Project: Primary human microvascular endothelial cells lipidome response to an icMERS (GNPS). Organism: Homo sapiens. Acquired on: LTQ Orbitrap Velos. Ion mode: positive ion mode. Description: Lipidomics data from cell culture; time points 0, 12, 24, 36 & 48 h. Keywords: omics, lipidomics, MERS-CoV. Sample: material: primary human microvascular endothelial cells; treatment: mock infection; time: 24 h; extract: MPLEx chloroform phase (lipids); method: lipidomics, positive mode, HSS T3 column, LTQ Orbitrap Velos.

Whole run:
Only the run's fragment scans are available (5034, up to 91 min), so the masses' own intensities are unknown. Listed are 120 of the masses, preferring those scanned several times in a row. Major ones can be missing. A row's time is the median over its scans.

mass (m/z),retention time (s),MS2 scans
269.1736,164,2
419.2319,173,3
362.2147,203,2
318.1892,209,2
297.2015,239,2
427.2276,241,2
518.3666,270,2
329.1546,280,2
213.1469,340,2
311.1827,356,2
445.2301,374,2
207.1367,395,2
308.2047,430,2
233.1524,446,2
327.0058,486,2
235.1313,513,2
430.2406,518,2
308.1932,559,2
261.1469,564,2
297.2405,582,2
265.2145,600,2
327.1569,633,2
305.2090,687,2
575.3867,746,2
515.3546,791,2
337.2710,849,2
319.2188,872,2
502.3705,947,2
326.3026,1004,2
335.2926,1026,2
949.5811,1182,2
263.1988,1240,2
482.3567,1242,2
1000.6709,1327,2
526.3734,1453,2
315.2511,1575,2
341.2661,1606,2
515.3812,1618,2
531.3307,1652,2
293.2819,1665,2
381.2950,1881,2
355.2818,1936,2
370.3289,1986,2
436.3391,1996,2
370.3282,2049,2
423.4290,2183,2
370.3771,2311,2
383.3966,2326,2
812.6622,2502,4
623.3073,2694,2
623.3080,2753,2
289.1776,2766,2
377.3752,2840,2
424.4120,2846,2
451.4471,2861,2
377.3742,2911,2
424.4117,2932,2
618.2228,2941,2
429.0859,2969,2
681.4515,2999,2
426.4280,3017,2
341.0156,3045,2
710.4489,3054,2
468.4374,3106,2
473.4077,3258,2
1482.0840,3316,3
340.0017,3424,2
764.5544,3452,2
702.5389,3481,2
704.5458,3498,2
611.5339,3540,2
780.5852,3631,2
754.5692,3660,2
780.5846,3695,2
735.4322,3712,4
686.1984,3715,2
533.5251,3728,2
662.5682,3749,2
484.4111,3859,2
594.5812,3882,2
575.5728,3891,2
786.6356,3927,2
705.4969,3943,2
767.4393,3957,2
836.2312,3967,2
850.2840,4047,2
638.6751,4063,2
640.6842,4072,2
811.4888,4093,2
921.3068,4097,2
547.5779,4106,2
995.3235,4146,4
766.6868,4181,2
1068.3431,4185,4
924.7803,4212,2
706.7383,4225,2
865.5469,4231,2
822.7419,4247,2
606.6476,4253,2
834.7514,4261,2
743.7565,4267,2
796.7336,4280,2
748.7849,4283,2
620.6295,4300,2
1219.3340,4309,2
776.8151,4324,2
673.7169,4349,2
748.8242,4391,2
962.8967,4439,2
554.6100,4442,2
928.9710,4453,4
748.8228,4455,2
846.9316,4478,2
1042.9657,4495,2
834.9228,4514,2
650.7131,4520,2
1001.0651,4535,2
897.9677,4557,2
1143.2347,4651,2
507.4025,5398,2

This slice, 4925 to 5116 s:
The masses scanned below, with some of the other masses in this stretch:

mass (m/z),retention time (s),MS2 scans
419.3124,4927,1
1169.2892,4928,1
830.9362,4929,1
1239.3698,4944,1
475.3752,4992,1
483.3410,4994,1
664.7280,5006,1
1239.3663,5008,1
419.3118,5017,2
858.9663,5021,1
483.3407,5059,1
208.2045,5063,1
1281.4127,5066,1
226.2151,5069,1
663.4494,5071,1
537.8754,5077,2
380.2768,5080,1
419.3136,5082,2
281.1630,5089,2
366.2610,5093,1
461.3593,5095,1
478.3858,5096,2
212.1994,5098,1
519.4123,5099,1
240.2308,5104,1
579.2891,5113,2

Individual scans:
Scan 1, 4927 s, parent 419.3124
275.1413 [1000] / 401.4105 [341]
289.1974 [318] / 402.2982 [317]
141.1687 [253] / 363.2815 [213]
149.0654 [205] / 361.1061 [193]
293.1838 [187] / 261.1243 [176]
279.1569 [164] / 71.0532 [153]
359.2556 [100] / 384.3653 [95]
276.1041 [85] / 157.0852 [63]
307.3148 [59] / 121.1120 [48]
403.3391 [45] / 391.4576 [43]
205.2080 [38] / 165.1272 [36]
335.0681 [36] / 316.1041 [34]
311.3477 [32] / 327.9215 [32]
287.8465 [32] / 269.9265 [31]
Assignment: Ion formula probably C26H43O4+. Much of the strong signal is not assigned to this ion.

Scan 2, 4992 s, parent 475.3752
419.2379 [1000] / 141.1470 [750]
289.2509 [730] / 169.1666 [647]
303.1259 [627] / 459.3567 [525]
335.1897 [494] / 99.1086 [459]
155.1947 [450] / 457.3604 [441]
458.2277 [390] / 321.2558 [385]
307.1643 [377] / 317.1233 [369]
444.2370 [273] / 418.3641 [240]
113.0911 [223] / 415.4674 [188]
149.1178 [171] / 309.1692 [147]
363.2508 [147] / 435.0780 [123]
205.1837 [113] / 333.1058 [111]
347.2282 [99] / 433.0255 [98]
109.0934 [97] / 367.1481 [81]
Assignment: Ion formula probably C30H51O4+. Much of the strong signal is not assigned to this ion.

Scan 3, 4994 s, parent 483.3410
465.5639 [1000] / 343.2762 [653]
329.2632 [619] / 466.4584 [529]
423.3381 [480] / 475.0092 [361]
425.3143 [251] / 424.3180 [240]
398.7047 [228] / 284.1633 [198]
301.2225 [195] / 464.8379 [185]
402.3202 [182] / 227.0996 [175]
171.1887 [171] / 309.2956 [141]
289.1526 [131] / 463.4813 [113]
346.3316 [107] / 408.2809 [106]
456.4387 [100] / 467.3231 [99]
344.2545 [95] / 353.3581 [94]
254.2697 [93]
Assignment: Ion formula probably C29H48NaO4+. This ion alone may not settle the call.

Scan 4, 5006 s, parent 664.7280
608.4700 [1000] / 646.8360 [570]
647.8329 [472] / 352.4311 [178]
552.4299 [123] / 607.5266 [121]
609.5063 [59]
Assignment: Reads as inorganic or metal-containing ion.

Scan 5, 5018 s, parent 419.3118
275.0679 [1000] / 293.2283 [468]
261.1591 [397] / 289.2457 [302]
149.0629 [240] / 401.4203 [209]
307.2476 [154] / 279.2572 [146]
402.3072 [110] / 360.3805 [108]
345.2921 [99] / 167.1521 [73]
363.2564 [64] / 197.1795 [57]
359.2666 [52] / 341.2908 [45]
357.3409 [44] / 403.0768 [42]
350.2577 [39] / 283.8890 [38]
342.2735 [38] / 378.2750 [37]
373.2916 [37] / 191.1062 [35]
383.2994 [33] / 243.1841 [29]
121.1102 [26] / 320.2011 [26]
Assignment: Ion formula probably C26H43O4+. This scan alone may not settle the call. Much of the strong signal is not assigned to this ion.

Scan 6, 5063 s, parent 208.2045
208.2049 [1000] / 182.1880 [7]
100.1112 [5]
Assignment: Ion formula probably C14H26N+. This scan alone may not settle the call.

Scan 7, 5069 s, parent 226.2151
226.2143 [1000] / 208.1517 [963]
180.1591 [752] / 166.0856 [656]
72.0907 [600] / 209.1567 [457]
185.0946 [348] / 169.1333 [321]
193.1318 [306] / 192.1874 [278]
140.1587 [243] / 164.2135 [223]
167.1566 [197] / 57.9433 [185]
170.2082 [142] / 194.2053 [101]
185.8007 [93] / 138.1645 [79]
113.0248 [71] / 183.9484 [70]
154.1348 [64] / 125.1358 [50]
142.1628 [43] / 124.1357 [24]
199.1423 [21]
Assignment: Ion formula probably C14H28NO+. This ion alone may not settle the call. Much of the strong signal is not assigned to this ion.

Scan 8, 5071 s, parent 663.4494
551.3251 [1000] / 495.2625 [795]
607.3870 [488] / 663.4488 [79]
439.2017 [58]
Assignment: Likely Tris(2,4-di-tert-butylphenyl)phosphate, CC(C)(C)c1ccc(OP(=O)(Oc2ccc(C(C)(C)C)cc2C(C)(C)C)Oc2ccc(C(C)(C)C)cc2C(C)(C)C)c(C(C)(C)C)c1 or a close isomer (C42H63O4P, [M+H]+). Class: Organic phosphoric acids and derivatives.
Peak formulas, by exact mass: m/z 439.2017 C26H32O4P+; m/z 495.2625 C30H40O4P+; m/z 551.3251 C34H48O4P+; m/z 607.3870 C38H56O4P+ (C4H8 lost); m/z 663.4488 C42H64O4P+ (precursor)
Chance of each structure for C42H63O4P [M+H]+: Tris(2,4-di-tert-butylphenyl)phosphate, CC(C)(C)c1ccc(OP(=O)(Oc2ccc(C(C)(C)C)cc2C(C)(C)C)Oc2ccc(C(C)(C)C)cc2C(C)(C)C)c(C(C)(C)C)c1, p=43%; tris(3,5-ditert-butylphenyl) phosphate, CC(C)(C)c1cc(OP(=O)(Oc2cc(C(C)(C)C)cc(C(C)(C)C)c2)Oc2cc(C(C)(C)C)cc(C(C)(C)C)c2)cc(C(C)(C)C)c1, p=4%; other, p=53%

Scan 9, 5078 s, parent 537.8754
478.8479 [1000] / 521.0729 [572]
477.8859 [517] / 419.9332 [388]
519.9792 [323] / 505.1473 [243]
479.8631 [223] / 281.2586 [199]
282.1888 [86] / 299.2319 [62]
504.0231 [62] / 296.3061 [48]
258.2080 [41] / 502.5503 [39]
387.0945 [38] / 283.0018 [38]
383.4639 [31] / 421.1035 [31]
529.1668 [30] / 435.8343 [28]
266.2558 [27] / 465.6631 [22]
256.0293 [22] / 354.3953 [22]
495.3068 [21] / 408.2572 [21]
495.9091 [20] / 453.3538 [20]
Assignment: Reads as inorganic or metal-containing ion. This scan alone may not settle the call.

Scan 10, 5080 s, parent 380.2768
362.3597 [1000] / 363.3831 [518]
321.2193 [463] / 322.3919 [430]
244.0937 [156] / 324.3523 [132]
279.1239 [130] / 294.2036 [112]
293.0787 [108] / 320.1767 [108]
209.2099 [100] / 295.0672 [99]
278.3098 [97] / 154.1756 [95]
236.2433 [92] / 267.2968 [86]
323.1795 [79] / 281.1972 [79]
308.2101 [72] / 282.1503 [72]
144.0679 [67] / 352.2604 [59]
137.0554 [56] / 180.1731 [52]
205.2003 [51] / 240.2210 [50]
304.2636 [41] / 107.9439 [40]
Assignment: Ion formula probably C22H38NO4+. Much of the strong signal is not assigned to this ion.

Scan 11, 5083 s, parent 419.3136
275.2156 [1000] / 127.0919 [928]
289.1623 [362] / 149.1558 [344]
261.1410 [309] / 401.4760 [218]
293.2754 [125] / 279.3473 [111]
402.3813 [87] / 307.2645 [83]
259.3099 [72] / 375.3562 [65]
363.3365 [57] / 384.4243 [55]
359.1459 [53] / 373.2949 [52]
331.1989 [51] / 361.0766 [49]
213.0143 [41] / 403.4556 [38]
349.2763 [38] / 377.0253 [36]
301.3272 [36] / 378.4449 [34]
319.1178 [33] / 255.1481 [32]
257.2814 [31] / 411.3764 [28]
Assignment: Ion formula probably C26H43O4+. This scan alone may not settle the call. Much of the strong signal is not assigned to this ion.

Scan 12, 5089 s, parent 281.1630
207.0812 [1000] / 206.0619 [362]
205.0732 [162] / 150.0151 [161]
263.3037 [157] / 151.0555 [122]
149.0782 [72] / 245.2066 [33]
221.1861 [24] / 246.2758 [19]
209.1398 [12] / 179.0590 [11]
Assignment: Ion formula probably C18H21N2O+. This scan alone may not settle the call.

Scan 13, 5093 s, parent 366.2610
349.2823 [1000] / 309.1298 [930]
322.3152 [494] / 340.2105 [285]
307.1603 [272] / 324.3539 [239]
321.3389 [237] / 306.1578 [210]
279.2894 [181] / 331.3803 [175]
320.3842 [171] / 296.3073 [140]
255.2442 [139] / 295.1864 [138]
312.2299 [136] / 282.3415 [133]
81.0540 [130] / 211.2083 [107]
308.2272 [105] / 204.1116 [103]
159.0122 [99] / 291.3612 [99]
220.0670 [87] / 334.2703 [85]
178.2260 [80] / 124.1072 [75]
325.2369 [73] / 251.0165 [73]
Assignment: Ion formula probably C21H36NO4+. Much of the strong signal is not assigned to this ion.

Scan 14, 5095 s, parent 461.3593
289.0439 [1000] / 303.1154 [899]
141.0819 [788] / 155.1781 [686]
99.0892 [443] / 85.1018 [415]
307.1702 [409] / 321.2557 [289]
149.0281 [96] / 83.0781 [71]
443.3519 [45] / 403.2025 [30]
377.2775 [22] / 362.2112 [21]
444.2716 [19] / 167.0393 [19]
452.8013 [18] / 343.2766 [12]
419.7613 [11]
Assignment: Ion formula probably C29H49O4+. This ion alone may not settle the call. Much of the strong signal is not assigned to this ion.

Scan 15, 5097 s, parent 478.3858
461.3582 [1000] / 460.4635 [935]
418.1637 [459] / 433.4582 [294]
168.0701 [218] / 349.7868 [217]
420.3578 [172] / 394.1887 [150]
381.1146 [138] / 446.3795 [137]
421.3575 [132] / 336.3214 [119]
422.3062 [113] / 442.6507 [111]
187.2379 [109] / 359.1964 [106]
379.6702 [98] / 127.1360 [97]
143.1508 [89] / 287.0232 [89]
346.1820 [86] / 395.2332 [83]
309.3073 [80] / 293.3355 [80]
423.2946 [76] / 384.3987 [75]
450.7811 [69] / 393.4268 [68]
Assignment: Ion formula probably C29H52NO4+. Much of the strong signal is not assigned to this ion.

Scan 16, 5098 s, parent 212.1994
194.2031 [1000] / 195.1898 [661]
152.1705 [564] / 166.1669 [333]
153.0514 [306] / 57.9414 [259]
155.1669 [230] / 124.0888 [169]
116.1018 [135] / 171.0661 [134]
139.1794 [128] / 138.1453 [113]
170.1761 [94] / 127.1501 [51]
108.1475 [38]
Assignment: Likely formula C13H25NO ([M+H]+, ion C13H26NO+). Much of the strong signal is not assigned to this ion.

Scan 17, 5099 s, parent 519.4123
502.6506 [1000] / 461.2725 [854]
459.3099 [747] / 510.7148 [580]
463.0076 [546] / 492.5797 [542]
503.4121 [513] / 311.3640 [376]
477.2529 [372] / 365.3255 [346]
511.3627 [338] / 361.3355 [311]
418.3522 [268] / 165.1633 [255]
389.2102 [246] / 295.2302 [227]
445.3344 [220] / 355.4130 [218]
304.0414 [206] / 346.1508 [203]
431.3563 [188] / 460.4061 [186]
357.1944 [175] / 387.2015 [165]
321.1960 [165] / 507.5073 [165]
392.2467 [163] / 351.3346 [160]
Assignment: Ion formula probably C31H55N2O4+. This ion alone may not settle the call.

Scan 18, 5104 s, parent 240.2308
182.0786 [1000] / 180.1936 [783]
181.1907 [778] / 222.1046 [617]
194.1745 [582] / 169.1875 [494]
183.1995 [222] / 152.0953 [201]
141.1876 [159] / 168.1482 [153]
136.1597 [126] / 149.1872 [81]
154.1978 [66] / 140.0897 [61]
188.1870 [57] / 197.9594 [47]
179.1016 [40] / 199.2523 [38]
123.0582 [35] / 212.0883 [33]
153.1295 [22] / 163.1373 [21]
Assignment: Ion formula probably C15H30NO+. This scan alone may not settle the call. Much of the strong signal is not assigned to this ion.

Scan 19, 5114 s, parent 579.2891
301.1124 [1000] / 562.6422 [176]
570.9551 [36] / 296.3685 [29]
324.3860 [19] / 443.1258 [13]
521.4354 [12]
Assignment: Ion formula probably C32H44NaO8+. This scan alone may not settle the call. Much of the strong signal is not assigned to this ion.

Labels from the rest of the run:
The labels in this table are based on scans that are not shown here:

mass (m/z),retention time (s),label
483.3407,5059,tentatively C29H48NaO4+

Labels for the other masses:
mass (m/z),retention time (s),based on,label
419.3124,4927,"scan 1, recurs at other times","tentatively C26H43O4+ (the spectrum may be mixed) (perhaps background, or a peak's tail)"
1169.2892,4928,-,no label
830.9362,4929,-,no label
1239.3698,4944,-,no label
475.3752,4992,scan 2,tentatively C30H51O4+ (the spectrum may be mixed)
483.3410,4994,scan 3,tentatively C29H48NaO4+
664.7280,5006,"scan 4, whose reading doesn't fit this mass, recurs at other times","no label (perhaps background, or a peak's tail)"
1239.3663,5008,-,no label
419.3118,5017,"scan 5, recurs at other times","tentatively C26H43O4+ (the spectrum may be mixed) (perhaps background, or a peak's tail)"
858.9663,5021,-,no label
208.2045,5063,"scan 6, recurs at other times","tentatively C14H26N+ (perhaps background, or a peak's tail)"
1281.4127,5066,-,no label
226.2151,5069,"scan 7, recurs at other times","tentatively C14H28NO+ (the spectrum may be mixed) (perhaps background, or a peak's tail)"
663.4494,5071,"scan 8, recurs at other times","likely Tris(2,4-di-tert-butylphenyl)phosphate or an isomer, C42H63O4P [M+H]+, usually a lab contaminant (perhaps background, or a peak's tail)"
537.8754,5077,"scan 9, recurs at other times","probably an inorganic or metal-containing ion (perhaps background, or a peak's tail)"
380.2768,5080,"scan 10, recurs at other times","tentatively C22H38NO4+ (the spectrum may be mixed) (perhaps background, or a peak's tail)"
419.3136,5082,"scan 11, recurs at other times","tentatively C26H43O4+ (the spectrum may be mixed) (perhaps background, or a peak's tail)"
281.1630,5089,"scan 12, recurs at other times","tentatively C18H21N2O+ (perhaps background, or a peak's tail)"
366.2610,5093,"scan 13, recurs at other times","tentatively C21H36NO4+ (the spectrum may be mixed) (perhaps background, or a peak's tail)"
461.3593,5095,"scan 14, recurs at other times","tentatively C29H49O4+ (the spectrum may be mixed) (perhaps background, or a peak's tail)"
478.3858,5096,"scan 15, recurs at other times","tentatively C29H52NO4+ (the spectrum may be mixed) (perhaps background, or a peak's tail)"
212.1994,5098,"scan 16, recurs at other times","probably C13H25NO [M+H]+ (the spectrum may be mixed) (perhaps background, or a peak's tail)"
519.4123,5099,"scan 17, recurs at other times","tentatively C31H55N2O4+ (perhaps background, or a peak's tail)"
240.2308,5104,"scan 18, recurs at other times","tentatively C15H30NO+ (the spectrum may be mixed) (perhaps background, or a peak's tail)"
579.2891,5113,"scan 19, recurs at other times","tentatively C32H44NaO8+ (the spectrum may be mixed) (perhaps background, or a peak's tail)"